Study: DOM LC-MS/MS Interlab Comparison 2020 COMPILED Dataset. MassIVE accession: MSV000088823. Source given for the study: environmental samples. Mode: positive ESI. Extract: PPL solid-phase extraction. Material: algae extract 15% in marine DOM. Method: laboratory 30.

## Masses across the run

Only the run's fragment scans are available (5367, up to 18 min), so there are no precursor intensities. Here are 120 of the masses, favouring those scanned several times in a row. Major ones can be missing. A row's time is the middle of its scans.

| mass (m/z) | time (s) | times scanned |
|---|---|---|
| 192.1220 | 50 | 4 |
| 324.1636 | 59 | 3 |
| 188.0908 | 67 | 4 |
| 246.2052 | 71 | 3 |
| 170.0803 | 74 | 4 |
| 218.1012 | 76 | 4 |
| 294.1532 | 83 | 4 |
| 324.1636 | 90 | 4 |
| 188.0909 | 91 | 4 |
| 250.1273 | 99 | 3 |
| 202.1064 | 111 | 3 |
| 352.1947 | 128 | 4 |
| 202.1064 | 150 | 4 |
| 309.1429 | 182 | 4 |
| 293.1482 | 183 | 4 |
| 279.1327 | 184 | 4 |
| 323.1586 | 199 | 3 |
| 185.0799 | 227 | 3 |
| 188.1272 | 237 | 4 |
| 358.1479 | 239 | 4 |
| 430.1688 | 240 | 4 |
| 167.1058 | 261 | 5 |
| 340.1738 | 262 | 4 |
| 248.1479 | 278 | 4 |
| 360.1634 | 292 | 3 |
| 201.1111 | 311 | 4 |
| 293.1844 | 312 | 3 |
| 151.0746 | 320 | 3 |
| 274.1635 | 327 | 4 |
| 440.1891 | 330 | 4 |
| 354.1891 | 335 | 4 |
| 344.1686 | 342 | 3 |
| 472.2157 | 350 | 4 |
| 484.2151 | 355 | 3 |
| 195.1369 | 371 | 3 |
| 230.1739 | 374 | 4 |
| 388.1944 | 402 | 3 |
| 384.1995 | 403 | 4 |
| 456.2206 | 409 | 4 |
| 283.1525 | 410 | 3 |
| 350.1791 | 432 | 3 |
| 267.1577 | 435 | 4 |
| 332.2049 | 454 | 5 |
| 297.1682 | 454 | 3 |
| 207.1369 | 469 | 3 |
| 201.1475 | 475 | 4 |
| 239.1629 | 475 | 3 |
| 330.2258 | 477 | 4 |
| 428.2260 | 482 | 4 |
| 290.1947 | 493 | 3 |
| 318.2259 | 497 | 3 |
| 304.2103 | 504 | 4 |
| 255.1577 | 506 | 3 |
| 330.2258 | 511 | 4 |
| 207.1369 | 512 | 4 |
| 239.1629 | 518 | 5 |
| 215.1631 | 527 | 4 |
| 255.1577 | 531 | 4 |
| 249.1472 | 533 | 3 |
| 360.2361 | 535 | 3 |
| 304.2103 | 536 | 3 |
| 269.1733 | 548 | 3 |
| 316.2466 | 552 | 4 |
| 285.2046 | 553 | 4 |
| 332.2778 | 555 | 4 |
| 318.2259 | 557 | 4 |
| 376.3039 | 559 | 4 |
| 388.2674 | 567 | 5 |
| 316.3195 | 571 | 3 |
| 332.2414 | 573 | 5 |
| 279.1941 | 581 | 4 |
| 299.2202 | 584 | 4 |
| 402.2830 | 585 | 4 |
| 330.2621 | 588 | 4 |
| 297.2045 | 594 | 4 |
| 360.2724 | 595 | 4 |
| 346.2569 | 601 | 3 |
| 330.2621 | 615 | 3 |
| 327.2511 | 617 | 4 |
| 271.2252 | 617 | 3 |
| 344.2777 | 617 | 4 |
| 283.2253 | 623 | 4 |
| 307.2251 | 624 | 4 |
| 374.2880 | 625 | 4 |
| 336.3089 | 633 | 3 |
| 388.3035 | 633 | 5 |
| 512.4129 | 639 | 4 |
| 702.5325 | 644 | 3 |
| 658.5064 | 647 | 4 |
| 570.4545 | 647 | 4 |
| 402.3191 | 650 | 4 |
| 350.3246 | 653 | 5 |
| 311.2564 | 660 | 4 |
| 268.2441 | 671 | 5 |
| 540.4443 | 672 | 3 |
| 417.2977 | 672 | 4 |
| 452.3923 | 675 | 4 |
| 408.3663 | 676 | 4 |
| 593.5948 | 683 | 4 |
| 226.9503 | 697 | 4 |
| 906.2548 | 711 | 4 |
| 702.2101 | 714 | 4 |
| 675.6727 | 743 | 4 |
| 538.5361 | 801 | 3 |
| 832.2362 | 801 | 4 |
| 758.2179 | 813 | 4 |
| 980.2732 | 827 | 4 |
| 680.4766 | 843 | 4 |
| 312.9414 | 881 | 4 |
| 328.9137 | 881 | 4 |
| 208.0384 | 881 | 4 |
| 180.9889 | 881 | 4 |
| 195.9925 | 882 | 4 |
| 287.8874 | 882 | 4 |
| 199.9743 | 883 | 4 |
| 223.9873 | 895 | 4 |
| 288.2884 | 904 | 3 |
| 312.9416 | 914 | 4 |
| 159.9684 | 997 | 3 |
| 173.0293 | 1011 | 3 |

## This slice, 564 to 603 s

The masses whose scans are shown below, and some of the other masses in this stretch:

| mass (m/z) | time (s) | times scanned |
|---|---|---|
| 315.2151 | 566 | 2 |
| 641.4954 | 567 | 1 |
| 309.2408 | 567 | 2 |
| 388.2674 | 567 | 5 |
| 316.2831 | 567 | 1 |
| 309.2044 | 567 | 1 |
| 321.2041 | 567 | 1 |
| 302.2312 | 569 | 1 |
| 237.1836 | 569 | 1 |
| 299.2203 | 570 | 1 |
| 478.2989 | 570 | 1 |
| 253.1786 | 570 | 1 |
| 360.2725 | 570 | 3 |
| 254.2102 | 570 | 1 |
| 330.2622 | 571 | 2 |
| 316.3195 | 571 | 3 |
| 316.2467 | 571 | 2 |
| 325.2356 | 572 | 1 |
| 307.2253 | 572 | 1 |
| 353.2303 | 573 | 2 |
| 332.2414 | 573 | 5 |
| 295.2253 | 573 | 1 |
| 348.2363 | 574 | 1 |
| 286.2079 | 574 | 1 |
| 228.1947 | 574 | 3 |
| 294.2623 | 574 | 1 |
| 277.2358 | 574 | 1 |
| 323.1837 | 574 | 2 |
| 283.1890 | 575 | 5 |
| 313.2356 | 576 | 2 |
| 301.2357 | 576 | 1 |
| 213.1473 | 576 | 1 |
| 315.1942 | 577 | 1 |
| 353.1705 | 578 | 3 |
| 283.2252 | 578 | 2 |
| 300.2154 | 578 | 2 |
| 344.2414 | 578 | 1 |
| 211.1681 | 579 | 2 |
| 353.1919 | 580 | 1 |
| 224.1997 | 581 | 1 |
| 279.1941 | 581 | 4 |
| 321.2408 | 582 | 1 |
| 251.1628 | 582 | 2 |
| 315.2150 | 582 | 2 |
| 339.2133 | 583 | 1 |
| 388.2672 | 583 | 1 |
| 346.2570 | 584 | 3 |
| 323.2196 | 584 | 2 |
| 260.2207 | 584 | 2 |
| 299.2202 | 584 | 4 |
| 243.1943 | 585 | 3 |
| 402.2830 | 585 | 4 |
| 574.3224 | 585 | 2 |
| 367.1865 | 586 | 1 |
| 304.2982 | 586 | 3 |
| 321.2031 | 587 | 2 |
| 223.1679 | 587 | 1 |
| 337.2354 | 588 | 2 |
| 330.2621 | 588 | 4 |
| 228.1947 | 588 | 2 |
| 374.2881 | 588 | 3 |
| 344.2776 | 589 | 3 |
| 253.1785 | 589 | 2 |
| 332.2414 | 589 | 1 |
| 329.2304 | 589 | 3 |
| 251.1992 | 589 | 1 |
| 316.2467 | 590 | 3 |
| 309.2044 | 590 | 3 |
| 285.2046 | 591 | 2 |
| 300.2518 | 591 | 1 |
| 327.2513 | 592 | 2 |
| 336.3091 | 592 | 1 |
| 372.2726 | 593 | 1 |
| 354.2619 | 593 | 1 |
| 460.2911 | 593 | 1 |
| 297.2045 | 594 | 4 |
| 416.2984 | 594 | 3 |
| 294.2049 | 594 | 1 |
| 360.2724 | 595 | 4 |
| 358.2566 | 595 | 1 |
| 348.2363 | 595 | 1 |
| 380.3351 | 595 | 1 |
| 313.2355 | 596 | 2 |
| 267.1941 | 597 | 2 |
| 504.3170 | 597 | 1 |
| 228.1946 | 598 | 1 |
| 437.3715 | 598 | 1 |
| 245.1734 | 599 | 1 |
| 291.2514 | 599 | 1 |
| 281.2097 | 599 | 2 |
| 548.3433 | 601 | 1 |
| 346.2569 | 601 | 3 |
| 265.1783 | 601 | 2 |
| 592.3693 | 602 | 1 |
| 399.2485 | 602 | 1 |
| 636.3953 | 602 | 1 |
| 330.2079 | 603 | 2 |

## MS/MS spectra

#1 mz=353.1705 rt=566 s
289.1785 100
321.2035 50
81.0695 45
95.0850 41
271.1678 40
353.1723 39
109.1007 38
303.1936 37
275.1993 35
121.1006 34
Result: C17H30KO5+; most likely C17H30O5 as [M+K]+. No structure assigned. This ion alone may not settle the call.
Peak assignments: 353.1723: C17H30KO5+ (precursor) | 121.1006: C9H13+ | 109.1007: C8H13+ | 95.0850: C7H11+ | 81.0695: C6H9+

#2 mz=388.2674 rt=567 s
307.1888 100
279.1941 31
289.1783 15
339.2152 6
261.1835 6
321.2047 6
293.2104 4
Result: C20H38NO6+; most likely C20H34O6 as [M+NH4]+. No structure assigned.
Peak assignments: 339.2152: C19H31O5+ | 321.2047: C19H29O4+ | 307.1888: C18H27O4+ | 289.1783: C18H25O3+ | 279.1941: C17H27O3+ | 261.1835: C17H25O2+

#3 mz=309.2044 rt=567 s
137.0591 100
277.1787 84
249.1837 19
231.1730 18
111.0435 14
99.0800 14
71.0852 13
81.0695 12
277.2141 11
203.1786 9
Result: Composition C18H29O4+; not identified further.
Peak assignments: 277.1787: C17H25O3+ (loss of CH4O) | 249.1837: C16H25O2+ (loss of C2H4O2) | 231.1730: C16H23O+ (loss of C2H6O3) | 203.1786: C15H23+ | 137.0591: C8H9O2+ | 111.0435: C6H7O2+ | 99.0800: C6H11O+ | 81.0695: C6H9+ | 71.0852: C5H11+

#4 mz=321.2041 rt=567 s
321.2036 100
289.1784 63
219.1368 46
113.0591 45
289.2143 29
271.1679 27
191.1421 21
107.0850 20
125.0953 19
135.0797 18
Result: Composition C19H29O4+; not identified further. May be an in-source fragment.
Peak assignments: 321.2036: C19H29O4+ (precursor) | 289.1784: C18H25O3+ (loss of CH4O) | 271.1679: C18H23O2+ | 219.1368: C14H19O2+ | 191.1421: C13H19O+ | 135.0797: C9H11O+ | 125.0953: C8H13O+ | 113.0591: C6H9O2+ | 107.0850: C8H11+

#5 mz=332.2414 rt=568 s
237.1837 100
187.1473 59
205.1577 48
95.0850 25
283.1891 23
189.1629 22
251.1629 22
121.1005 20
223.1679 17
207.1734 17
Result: Elutes with scan 1, and together they fit one molecule, C17H30O5, as [M+K]+ there and [M+NH4]+ here. That would make the ion C17H34NO5+.
Peak assignments: 283.1891: C16H27O4+ | 251.1629: C15H23O3+ | 237.1837: C15H25O2+ | 223.1679: C14H23O2+ | 207.1734: C14H23O+ | 205.1577: C14H21O+ | 189.1629: C14H21+ | 187.1473: C14H19+ | 121.1005: C9H13+ | 95.0850: C7H11+

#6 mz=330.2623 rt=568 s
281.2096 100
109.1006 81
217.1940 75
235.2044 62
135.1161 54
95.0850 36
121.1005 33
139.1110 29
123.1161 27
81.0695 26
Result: C18H36NO4+; most likely C18H32O4 as [M+NH4]+. No structure assigned.
Peak assignments: 281.2096: C17H29O3+ | 235.2044: C16H27O+ | 217.1940: C16H25+ | 139.1110: C9H15O+ | 135.1161: C10H15+ | 123.1161: C9H15+ | 121.1005: C9H13+ | 109.1006: C8H13+ | 95.0850: C7H11+ | 81.0695: C6H9+

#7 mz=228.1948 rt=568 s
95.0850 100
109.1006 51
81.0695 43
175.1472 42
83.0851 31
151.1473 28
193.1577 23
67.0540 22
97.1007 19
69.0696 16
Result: Composition C13H26NO2+; not identified further. Class: Fatty Acyls.
Peak assignments: 193.1577: C13H21O+ (loss of H2O + NH3) | 175.1472: C13H19+ (loss of 2 H2O + NH3) | 151.1473: C11H19+ (loss of C2H7NO2) | 109.1006: C8H13+ | 97.1007: C7H13+ | 95.0850: C7H11+ | 83.0851: C6H11+ | 81.0695: C6H9+ | 69.0696: C5H9+ | 67.0540: C5H7+

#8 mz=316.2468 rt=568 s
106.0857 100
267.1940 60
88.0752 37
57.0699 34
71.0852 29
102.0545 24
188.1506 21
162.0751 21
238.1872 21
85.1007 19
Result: Composition C17H34NO4+; not identified further.
Peak assignments: 267.1940: C16H27O3+ | 162.0751: C6H12NO4+ | 85.1007: C6H13+ | 71.0852: C5H11+ | 57.0699: C4H9+

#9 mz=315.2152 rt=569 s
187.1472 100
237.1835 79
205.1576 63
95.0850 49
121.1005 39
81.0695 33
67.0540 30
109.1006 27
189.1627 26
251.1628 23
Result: C17H31O5+; most likely C17H30O5 as [M+H]+. No structure assigned.
Peak assignments: 251.1628: C15H23O3+ | 237.1835: C15H25O2+ (loss of C2H6O3) | 205.1576: C14H21O+ | 189.1627: C14H21+ | 187.1472: C14H19+ | 121.1005: C9H13+ | 109.1006: C8H13+ | 95.0850: C7H11+ | 81.0695: C6H9+ | 67.0540: C5H7+

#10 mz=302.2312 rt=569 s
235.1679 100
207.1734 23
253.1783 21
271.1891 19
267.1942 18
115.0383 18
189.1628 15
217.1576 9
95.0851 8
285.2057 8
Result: Composition C16H32NO4+; not identified further.
Peak assignments: 271.1891: C15H27O4+ (loss of CH5N) | 267.1942: C16H27O3+ (loss of H2O + NH3) | 253.1783: C15H25O3+ | 235.1679: C15H23O2+ | 217.1576: C15H21O+ | 207.1734: C14H23O+ | 189.1628: C14H21+ | 115.0383: C5H7O3+ | 95.0851: C7H11+

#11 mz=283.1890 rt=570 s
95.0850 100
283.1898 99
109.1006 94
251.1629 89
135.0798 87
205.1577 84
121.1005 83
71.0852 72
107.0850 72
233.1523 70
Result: Composition C16H27O4+; not identified further.
Peak assignments: 283.1898: C16H27O4+ (precursor) | 251.1629: C15H23O3+ (loss of CH4O) | 233.1523: C15H21O2+ | 205.1577: C14H21O+ (loss of C2H6O3) | 135.0798: C9H11O+ | 121.1005: C9H13+ | 109.1006: C8H13+ | 107.0850: C8H11+ | 95.0850: C7H11+ | 71.0852: C5H11+

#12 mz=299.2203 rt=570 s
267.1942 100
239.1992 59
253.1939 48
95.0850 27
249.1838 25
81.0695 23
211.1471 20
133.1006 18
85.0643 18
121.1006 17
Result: Composition C17H31O4+; not identified further.
Peak assignments: 267.1942: C16H27O3+ (loss of CH4O) | 249.1838: C16H25O2+ | 239.1992: C15H27O2+ (loss of C2H4O2) | 211.1471: C16H19+ | 133.1006: C10H13+ | 121.1006: C9H13+ | 95.0850: C7H11+ | 85.0643: C5H9O+ | 81.0695: C6H9+

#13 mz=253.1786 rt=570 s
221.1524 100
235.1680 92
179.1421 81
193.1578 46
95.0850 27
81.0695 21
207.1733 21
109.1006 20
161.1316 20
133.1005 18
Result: Composition C15H25O3+; not identified further.
Peak assignments: 235.1680: C15H23O2+ (loss of H2O) | 221.1524: C14H21O2+ (loss of CH4O) | 207.1733: C14H23O+ (loss of CH2O2) | 193.1578: C13H21O+ (loss of C2H4O2) | 179.1421: C12H19O+ (loss of C3H6O2) | 161.1316: C12H17+ (loss of C3H8O3) | 133.1005: C10H13+ | 109.1006: C8H13+ | 95.0850: C7H11+ | 81.0695: C6H9+

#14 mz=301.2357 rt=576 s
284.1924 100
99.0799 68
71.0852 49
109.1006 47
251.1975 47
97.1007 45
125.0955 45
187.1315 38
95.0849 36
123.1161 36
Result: C17H33O4+; most likely C17H32O4 as [M+H]+. No structure assigned.
Peak assignments: 187.1315: C10H19O3+ | 125.0955: C8H13O+ | 123.1161: C9H15+ | 109.1006: C8H13+ | 99.0799: C6H11O+ | 97.1007: C7H13+ | 95.0849: C7H11+ | 71.0852: C5H11+

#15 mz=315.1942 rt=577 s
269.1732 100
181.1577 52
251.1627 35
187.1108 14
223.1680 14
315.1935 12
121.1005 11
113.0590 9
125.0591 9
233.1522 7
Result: Composition C20H27O3+; not identified further.
Peak assignments: 315.1935: C20H27O3+ (precursor) | 251.1627: C15H23O3+ (loss of C5H4) | 233.1522: C15H21O2+ (loss of C5H6O) | 223.1680: C14H23O2+ (loss of C6H4O) | 187.1108: C13H15O+ | 181.1577: C12H21O+ | 125.0591: C7H9O2+ | 121.1005: C9H13+ | 113.0590: C6H9O2+

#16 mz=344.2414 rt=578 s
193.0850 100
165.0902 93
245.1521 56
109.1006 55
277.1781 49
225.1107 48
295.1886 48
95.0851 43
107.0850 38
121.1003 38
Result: Composition C18H34NO5+; not identified further. This scan alone may not settle the call.
Peak assignments: 295.1886: C17H27O4+ | 277.1781: C17H25O3+ | 245.1521: C16H21O2+ | 165.0902: C10H13O2+ | 121.1003: C9H13+ | 109.1006: C8H13+ | 107.0850: C8H11+ | 95.0851: C7H11+

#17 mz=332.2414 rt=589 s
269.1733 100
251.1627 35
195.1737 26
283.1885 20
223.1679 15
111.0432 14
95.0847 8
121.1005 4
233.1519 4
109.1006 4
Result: C17H34NO5+; most likely C17H30O5 as [M+NH4]+. No structure assigned.
Peak assignments: 283.1885: C16H27O4+ | 269.1733: C15H25O4+ | 251.1627: C15H23O3+ | 233.1519: C15H21O2+ | 223.1679: C14H23O2+ | 195.1737: C13H23O+ | 121.1005: C9H13+ | 111.0432: C6H7O2+ | 95.0847: C7H11+

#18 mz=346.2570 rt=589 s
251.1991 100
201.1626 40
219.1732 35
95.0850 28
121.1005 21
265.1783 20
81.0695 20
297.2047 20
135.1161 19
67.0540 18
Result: Composition C18H36NO5+; not identified further.
Peak assignments: 297.2047: C17H29O4+ | 265.1783: C16H25O3+ | 251.1991: C16H27O2+ | 219.1732: C15H23O+ | 201.1626: C15H21+ | 135.1161: C10H15+ | 121.1005: C9H13+ | 95.0850: C7H11+ | 81.0695: C6H9+ | 67.0540: C5H7+

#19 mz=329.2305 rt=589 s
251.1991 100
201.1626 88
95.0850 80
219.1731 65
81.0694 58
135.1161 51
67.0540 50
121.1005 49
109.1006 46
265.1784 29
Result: Composition C18H33O5+; not identified further.
Peak assignments: 265.1784: C16H25O3+ | 251.1991: C16H27O2+ (loss of C2H6O3) | 219.1731: C15H23O+ | 201.1626: C15H21+ | 135.1161: C10H15+ | 121.1005: C9H13+ | 109.1006: C8H13+ | 95.0850: C7H11+ | 81.0694: C6H9+ | 67.0540: C5H7+

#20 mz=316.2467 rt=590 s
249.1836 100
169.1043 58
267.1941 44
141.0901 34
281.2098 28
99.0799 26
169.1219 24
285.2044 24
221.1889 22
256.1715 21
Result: C17H34NO4+; most likely C17H30O4 as [M+NH4]+. No structure assigned.
Peak assignments: 285.2044: C16H29O4+ (loss of CH5N) | 281.2098: C17H29O3+ (loss of H2O + NH3) | 267.1941: C16H27O3+ | 249.1836: C16H25O2+ | 221.1889: C15H25O+ | 169.1219: C10H17O2+ | 141.0901: C8H13O2+ | 99.0799: C6H11O+

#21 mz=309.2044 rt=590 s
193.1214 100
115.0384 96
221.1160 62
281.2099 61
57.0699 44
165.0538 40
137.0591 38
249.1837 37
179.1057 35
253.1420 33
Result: Composition C18H29O4+; not identified further.
Peak assignments: 281.2099: C17H29O3+ (loss of CO) | 253.1420: C14H21O4+ (loss of C4H8) | 249.1837: C16H25O2+ (loss of C2H4O2) | 221.1160: C13H17O3+ (loss of C5H12O) | 193.1214: C12H17O2+ | 179.1057: C11H15O2+ | 165.0538: C9H9O3+ | 137.0591: C8H9O2+ | 115.0384: C5H7O3+ | 57.0699: C4H9+

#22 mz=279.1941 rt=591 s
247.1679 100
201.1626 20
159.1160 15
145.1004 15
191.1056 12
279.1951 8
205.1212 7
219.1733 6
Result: Composition C17H27O3+; not identified further.
Peak assignments: 279.1951: C17H27O3+ (precursor) | 247.1679: C16H23O2+ (loss of CH4O) | 219.1733: C15H23O+ (loss of C2H4O2) | 205.1212: C13H17O2+ (loss of C4H10O) | 201.1626: C15H21+ (loss of C2H6O3) | 191.1056: C12H15O2+ (loss of C5H12O) | 159.1160: C12H15+ | 145.1004: C11H13+

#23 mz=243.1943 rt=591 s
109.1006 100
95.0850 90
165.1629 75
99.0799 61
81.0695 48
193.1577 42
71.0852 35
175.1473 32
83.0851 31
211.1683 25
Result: C14H27O3+; most likely C14H26O3 as [M+H]+. No structure assigned.
Candidates for C14H26O3 [M+H]+, with the chance of each: methyl 8-oxotridecanoate, CCCCCC(=O)CCCCCCC(=O)OC 9% | methyl 12-oxotridecanoate, COC(=O)CCCCCCCCCCC(C)=O 4% | methyl 9-oxotridecanoate, CCCCC(=O)CCCCCCCC(=O)OC 4% | none of these 83%
Peak assignments: 211.1683: C13H23O2+ (loss of CH4O) | 193.1577: C13H21O+ | 175.1473: C13H19+ | 165.1629: C12H21+ (loss of C2H6O3) | 109.1006: C8H13+ | 99.0799: C6H11O+ | 95.0850: C7H11+ | 83.0851: C6H11+ | 81.0695: C6H9+ | 71.0852: C5H11+

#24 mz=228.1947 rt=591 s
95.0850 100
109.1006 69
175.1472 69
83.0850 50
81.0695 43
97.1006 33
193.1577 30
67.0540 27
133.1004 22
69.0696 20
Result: Composition C13H26NO2+; not identified further. Class: Fatty Acyls.
Peak assignments: 193.1577: C13H21O+ (loss of H2O + NH3) | 175.1472: C13H19+ (loss of 2 H2O + NH3) | 133.1004: C10H13+ | 109.1006: C8H13+ | 97.1006: C7H13+ | 95.0850: C7H11+ | 83.0850: C6H11+ | 81.0695: C6H9+ | 69.0696: C5H9+ | 67.0540: C5H7+

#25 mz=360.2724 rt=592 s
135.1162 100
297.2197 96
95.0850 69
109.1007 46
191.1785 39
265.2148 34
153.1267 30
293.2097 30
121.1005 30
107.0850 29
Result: C19H38NO5+; most likely C19H34O5 as [M+NH4]+. No structure assigned.
Peak assignments: 293.2097: C18H29O3+ | 265.2148: C17H29O2+ | 191.1785: C14H23+ | 153.1267: C10H17O+ | 135.1162: C10H15+ | 121.1005: C9H13+ | 109.1007: C8H13+ | 107.0850: C8H11+ | 95.0850: C7H11+

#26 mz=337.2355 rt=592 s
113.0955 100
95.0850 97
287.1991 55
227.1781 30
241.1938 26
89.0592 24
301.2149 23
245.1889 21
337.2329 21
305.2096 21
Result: Composition C20H33O4+; not identified further.
Peak assignments: 337.2329: C20H33O4+ (precursor) | 305.2096: C19H29O3+ (loss of CH4O) | 301.2149: C20H29O2+ (loss of 2 H2O) | 287.1991: C19H27O2+ | 245.1889: C17H25O+ (loss of C3H8O3) | 241.1938: C18H25+ | 227.1781: C17H23+ | 113.0955: C7H13O+ | 95.0850: C7H11+

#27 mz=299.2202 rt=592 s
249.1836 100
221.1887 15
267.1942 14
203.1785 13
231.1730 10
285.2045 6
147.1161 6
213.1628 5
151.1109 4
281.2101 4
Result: Composition C17H31O4+; not identified further.
Peak assignments: 285.2045: C16H29O4+ (loss of CH2) | 281.2101: C17H29O3+ (loss of H2O) | 267.1942: C16H27O3+ (loss of CH4O) | 249.1836: C16H25O2+ | 231.1730: C16H23O+ | 221.1887: C15H25O+ (loss of C2H6O3) | 213.1628: C16H21+ | 203.1785: C15H23+ | 151.1109: C10H15O+ | 147.1161: C11H15+

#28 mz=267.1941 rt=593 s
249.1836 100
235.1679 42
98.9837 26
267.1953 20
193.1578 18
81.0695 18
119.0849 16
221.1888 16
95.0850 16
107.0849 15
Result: Composition C16H27O3+; not identified further.
Peak assignments: 267.1953: C16H27O3+ (precursor) | 249.1836: C16H25O2+ (loss of H2O) | 235.1679: C15H23O2+ (loss of CH4O) | 221.1888: C15H25O+ (loss of CH2O2) | 193.1578: C13H21O+ (loss of C3H6O2) | 119.0849: C9H11+ | 107.0849: C8H11+ | 95.0850: C7H11+ | 81.0695: C6H9+

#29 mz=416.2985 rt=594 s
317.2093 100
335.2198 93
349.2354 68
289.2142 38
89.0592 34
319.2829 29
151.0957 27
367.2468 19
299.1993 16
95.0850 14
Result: C22H42NO6+; most likely C22H38O6 as [M+NH4]+. No structure assigned.
Peak assignments: 367.2468: C21H35O5+ | 349.2354: C21H33O4+ | 335.2198: C20H31O4+ | 319.2829: C18H39O4+ (loss of C4H3NO2) | 317.2093: C20H29O3+ | 299.1993: C20H27O2+ | 289.2142: C19H29O2+ | 151.0957: C6H15O4+ | 95.0850: C7H11+

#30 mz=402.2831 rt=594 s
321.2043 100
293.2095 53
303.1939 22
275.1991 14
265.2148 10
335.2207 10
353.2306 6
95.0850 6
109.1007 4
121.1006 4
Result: C21H40NO6+; most likely C21H36O6 as [M+NH4]+. No structure assigned.
Peak assignments: 353.2306: C20H33O5+ | 335.2207: C20H31O4+ | 321.2043: C19H29O4+ | 303.1939: C19H27O3+ | 293.2095: C18H29O3+ | 275.1991: C18H27O2+ | 265.2148: C17H29O2+ | 121.1006: C9H13+ | 109.1007: C8H13+ | 95.0850: C7H11+

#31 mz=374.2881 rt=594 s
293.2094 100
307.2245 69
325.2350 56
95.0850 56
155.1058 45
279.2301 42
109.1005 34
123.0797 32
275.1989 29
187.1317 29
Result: C20H40NO5+; most likely C20H36O5 as [M+NH4]+. No structure assigned.
Peak assignments: 325.2350: C19H33O4+ | 307.2245: C19H31O3+ | 293.2094: C18H29O3+ | 279.2301: C18H31O2+ | 275.1989: C18H27O2+ | 187.1317: C10H19O3+ | 155.1058: C9H15O2+ | 123.0797: C8H11O+ | 109.1005: C8H13+ | 95.0850: C7H11+

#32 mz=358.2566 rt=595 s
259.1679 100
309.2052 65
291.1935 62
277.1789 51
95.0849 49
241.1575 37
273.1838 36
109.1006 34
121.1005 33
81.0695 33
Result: C19H36NO5+; most likely C19H32O5 as [M+NH4]+. No structure assigned.
Peak assignments: 309.2052: C18H29O4+ | 291.1935: C18H27O3+ | 277.1789: C17H25O3+ | 273.1838: C18H25O2+ | 259.1679: C17H23O2+ | 241.1575: C17H21O+ | 121.1005: C9H13+ | 109.1006: C8H13+ | 95.0849: C7H11+ | 81.0695: C6H9+

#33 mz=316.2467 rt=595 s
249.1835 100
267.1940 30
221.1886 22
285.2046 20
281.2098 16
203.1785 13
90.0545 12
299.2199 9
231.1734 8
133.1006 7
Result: Composition C17H34NO4+; not identified further.
Peak assignments: 299.2199: C17H31O4+ (loss of NH3) | 285.2046: C16H29O4+ (loss of CH5N) | 281.2098: C17H29O3+ (loss of H2O + NH3) | 267.1940: C16H27O3+ | 249.1835: C16H25O2+ | 231.1734: C16H23O+ | 221.1886: C15H25O+ | 203.1785: C15H23+ | 133.1006: C10H13+

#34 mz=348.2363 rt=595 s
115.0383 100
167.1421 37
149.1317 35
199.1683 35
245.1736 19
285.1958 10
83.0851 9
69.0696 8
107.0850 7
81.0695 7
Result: C17H34NO6+; most likely C17H30O6 as [M+NH4]+. No structure assigned.
Peak assignments: 245.1736: C13H25O4+ | 199.1683: C12H23O2+ | 167.1421: C11H19O+ | 149.1317: C11H17+ | 115.0383: C5H7O3+ | 107.0850: C8H11+ | 83.0851: C6H11+ | 81.0695: C6H9+ | 69.0696: C5H9+

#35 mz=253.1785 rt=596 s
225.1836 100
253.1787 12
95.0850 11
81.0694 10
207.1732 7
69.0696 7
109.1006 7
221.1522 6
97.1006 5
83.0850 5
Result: Composition C15H25O3+; not identified further.
Peak assignments: 253.1787: C15H25O3+ (precursor) | 225.1836: C14H25O2+ (loss of CO) | 221.1522: C14H21O2+ (loss of CH4O) | 207.1732: C14H23O+ (loss of CH2O2) | 109.1006: C8H13+ | 97.1006: C7H13+ | 95.0850: C7H11+ | 83.0850: C6H11+ | 81.0694: C6H9+ | 69.0696: C5H9+

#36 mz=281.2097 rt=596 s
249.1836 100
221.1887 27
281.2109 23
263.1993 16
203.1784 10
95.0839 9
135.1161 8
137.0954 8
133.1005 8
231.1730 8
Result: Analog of Methyl jasmonate (CCC=CCC1C(=O)CCC1CC(=O)OC); mass difference +56.0626, +C4H8. 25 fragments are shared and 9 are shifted. So [M+H]+ of C17H28O3. The scaffold is a hypothesis.
Peak assignments: 281.2109: C17H29O3+ (precursor) | 263.1993: C17H27O2+ (loss of H2O) | 249.1836: C16H25O2+ (loss of CH4O) | 231.1730: C16H23O+ | 221.1887: C15H25O+ (loss of C2H4O2) | 203.1784: C15H23+ (loss of C2H6O3) | 135.1161: C10H15+ | 133.1005: C10H13+

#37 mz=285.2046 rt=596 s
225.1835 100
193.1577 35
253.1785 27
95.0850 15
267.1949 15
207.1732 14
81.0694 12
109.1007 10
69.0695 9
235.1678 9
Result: Composition C16H29O4+; not identified further.
Peak assignments: 267.1949: C16H27O3+ (loss of H2O) | 253.1785: C15H25O3+ (loss of CH4O) | 235.1678: C15H23O2+ | 225.1835: C14H25O2+ (loss of C2H4O2) | 207.1732: C14H23O+ (loss of C2H6O3) | 193.1577: C13H21O+ (loss of C3H8O3) | 109.1007: C8H13+ | 95.0850: C7H11+ | 81.0694: C6H9+ | 69.0695: C5H9+

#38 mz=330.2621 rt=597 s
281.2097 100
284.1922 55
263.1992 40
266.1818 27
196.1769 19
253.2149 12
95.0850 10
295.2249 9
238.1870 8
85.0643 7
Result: C18H36NO4+; most likely C18H32O4 as [M+NH4]+. No structure assigned.
Peak assignments: 295.2249: C18H31O3+ (loss of H2O + NH3) | 281.2097: C17H29O3+ | 263.1992: C17H27O2+ | 253.2149: C16H29O2+ (loss of C2H7NO2) | 95.0850: C7H11+ | 85.0643: C5H9O+

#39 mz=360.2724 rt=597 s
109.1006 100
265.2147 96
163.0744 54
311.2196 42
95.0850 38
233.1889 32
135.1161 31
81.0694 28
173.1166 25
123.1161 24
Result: C19H38NO5+; most likely C19H34O5 as [M+NH4]+. No structure assigned.
Peak assignments: 311.2196: C18H31O4+ | 265.2147: C17H29O2+ | 233.1889: C16H25O+ | 173.1166: C9H17O3+ | 163.0744: C10H11O2+ | 135.1161: C10H15+ | 123.1161: C9H15+ | 109.1006: C8H13+ | 95.0850: C7H11+ | 81.0694: C6H9+

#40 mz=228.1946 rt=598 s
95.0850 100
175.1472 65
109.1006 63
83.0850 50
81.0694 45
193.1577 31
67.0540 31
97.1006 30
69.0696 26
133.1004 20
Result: Composition C13H26NO2+; not identified further. Class: Fatty Acyls.
Peak assignments: 193.1577: C13H21O+ (loss of H2O + NH3) | 175.1472: C13H19+ (loss of 2 H2O + NH3) | 133.1004: C10H13+ | 109.1006: C8H13+ | 97.1006: C7H13+ | 95.0850: C7H11+ | 83.0850: C6H11+ | 81.0694: C6H9+ | 69.0696: C5H9+ | 67.0540: C5H7+

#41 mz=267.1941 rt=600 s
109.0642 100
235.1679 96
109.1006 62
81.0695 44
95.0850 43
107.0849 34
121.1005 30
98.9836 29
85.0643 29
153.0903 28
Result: Composition C16H27O3+; not identified further.
Peak assignments: 235.1679: C15H23O2+ (loss of CH4O) | 153.0903: C9H13O2+ | 121.1005: C9H13+ | 109.1006: C8H13+ | 109.0642: C7H9O+ | 107.0849: C8H11+ | 95.0850: C7H11+ | 85.0643: C5H9O+ | 81.0695: C6H9+

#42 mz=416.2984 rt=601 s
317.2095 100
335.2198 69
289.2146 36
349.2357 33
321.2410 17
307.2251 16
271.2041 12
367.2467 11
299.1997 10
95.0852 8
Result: C22H42NO6+; most likely C22H38O6 as [M+NH4]+. No structure assigned.
Peak assignments: 367.2467: C21H35O5+ | 349.2357: C21H33O4+ | 335.2198: C20H31O4+ | 321.2410: C20H33O3+ | 317.2095: C20H29O3+ | 307.2251: C19H31O3+ | 299.1997: C20H27O2+ | 289.2146: C19H29O2+ | 271.2041: C19H27O+ | 95.0852: C7H11+

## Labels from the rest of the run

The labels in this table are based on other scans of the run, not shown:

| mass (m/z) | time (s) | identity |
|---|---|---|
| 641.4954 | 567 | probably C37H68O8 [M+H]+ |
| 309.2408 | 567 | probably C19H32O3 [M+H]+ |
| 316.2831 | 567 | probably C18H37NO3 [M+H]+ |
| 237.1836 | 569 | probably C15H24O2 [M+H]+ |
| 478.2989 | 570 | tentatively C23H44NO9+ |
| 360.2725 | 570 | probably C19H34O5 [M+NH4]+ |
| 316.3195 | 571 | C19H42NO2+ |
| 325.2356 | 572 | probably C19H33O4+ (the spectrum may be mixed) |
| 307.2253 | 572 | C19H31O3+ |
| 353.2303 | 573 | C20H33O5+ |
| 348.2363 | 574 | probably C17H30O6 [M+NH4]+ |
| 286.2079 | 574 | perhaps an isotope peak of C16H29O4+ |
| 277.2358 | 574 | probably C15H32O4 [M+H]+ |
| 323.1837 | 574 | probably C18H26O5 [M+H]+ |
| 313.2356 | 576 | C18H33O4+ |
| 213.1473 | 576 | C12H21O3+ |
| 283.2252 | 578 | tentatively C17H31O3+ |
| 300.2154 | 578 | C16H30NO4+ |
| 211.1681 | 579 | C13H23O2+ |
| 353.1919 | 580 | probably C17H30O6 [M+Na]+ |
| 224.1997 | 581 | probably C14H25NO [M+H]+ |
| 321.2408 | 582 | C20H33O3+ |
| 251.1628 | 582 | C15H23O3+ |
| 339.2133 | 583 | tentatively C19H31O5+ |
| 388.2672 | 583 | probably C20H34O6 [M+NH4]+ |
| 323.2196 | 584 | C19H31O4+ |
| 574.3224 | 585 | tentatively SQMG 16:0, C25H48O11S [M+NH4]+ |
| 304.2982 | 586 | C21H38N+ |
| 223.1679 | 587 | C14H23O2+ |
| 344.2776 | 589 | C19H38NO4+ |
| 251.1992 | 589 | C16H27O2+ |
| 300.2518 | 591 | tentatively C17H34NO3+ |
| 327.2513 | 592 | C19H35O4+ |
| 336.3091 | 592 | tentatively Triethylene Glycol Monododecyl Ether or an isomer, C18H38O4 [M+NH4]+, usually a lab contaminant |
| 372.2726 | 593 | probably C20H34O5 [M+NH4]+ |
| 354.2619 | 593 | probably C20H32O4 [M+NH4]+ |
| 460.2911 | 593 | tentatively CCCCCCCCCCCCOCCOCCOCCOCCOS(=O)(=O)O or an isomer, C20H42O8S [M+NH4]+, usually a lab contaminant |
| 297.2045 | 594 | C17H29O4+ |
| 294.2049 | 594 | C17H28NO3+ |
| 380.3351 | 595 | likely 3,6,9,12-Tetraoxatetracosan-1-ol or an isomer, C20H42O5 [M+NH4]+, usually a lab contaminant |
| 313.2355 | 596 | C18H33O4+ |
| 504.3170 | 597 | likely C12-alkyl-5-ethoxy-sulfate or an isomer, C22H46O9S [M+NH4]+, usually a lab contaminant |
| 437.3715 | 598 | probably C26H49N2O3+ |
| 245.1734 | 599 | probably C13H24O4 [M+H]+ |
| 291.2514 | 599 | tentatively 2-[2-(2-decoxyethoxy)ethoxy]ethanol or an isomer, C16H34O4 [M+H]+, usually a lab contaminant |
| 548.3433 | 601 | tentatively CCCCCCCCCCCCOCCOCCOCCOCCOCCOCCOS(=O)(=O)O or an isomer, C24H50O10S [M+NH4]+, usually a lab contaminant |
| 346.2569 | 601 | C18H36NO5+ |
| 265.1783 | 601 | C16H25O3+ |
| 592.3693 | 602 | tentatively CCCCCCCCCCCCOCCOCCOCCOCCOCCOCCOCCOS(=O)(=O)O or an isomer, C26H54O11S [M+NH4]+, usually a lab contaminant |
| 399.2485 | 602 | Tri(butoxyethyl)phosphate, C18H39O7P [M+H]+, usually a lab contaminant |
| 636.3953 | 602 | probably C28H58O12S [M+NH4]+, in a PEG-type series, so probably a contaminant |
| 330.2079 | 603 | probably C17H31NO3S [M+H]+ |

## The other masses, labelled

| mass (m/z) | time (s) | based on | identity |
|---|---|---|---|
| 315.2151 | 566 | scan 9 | probably C17H30O5 [M+H]+ |
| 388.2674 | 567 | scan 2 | probably C20H34O6 [M+NH4]+ |
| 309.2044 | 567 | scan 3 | C18H29O4+ |
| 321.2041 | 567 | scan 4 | C19H29O4+ |
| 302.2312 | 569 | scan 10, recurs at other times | C16H32NO4+ (perhaps background, or a peak's tail) |
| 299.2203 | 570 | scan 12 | C17H31O4+ |
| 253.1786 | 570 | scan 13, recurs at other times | C15H25O3+ (perhaps background, or a peak's tail) |
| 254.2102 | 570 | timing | probably [M+NH4]+ of the molecule that gives 237.1836 (C15H24O2) |
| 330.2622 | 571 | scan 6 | probably C18H32O4 [M+NH4]+ |
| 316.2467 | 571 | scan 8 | C17H34NO4+ |
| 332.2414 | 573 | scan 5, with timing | probably [M+NH4]+ of the molecule that gives 353.1705 (C17H30O5) |
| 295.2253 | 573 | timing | probably [M+H-H2O]+ of the molecule that gives 330.2622 (C18H32O4) |
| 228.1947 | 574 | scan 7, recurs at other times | C13H26NO2+ (perhaps background, or a peak's tail) |
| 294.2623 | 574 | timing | probably [M+NH4]+ of the molecule that gives 277.2358 (C15H32O4) |
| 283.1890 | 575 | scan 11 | C16H27O4+ |
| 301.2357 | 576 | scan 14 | probably C17H32O4 [M+H]+ |
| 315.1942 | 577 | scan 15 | C20H27O3+ |
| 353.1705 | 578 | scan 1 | probably C17H30O5 [M+K]+ |
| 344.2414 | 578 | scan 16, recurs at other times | probably C18H34NO5+ (perhaps background, or a peak's tail) |
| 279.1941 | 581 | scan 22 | C17H27O3+ |
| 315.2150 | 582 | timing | probably [M+H]+ of the molecule that gives 353.1705 (C17H30O5) |
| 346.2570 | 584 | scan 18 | C18H36NO5+ |
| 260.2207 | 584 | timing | probably [M+NH4]+ of the molecule that gives 243.1943 (C14H26O3) |
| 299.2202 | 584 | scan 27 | C17H31O4+ |
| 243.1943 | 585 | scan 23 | probably C14H26O3 [M+H]+ |
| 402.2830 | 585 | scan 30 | probably C21H36O6 [M+NH4]+ |
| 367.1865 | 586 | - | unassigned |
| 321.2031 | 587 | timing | probably [M+Na]+ of the molecule that gives 316.2467 (C17H30O4) |
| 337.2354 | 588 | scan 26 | C20H33O4+ |
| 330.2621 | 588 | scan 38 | probably C18H32O4 [M+NH4]+ |
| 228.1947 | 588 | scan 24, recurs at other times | C13H26NO2+ (perhaps background, or a peak's tail) |
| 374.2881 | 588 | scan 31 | probably C20H36O5 [M+NH4]+ |
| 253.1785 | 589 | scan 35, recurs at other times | C15H25O3+ (perhaps background, or a peak's tail) |
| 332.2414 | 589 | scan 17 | probably C17H30O5 [M+NH4]+ |
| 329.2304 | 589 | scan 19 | C18H33O5+ |
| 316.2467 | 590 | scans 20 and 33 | probably C17H30O4 [M+NH4]+ |
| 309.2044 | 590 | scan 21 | C18H29O4+ |
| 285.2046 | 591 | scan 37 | C16H29O4+ |
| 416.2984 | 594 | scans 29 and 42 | probably C22H38O6 [M+NH4]+ |
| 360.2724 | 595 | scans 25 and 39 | probably C19H34O5 [M+NH4]+ |
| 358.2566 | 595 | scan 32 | probably C19H32O5 [M+NH4]+ |
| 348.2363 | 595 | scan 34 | probably C17H30O6 [M+NH4]+ |
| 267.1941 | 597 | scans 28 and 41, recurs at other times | C16H27O3+ (perhaps background, or a peak's tail) |
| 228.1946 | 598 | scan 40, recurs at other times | C13H26NO2+ (perhaps background, or a peak's tail) |
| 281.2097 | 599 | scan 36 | probably C17H28O3 [M+H]+ |

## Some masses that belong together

- At 569 s, 2 masses probably come from one molecule, C15H24O2: 237.1836 [M+H]+ and 254.2102 [M+NH4]+.
- At 571 s, 2 masses probably come from one molecule, C18H32O4: 330.2622 [M+NH4]+ and 295.2253 [M+H-H2O]+.
- At 574 s, 2 masses probably come from one molecule, C15H32O4: 277.2358 [M+H]+ and 294.2623 [M+NH4]+.
- At 578 s, 3 masses probably come from one molecule, C17H30O5: 353.1705 [M+K]+, 315.2150 [M+H]+ and 332.2414 [M+NH4]+.
- At 585 s, 2 masses probably come from one molecule, C14H26O3: 243.1943 [M+H]+ and 260.2207 [M+NH4]+.
- At 590 s, 2 masses probably come from one molecule, C17H30O4: 316.2467 [M+NH4]+ and 321.2031 [M+Na]+.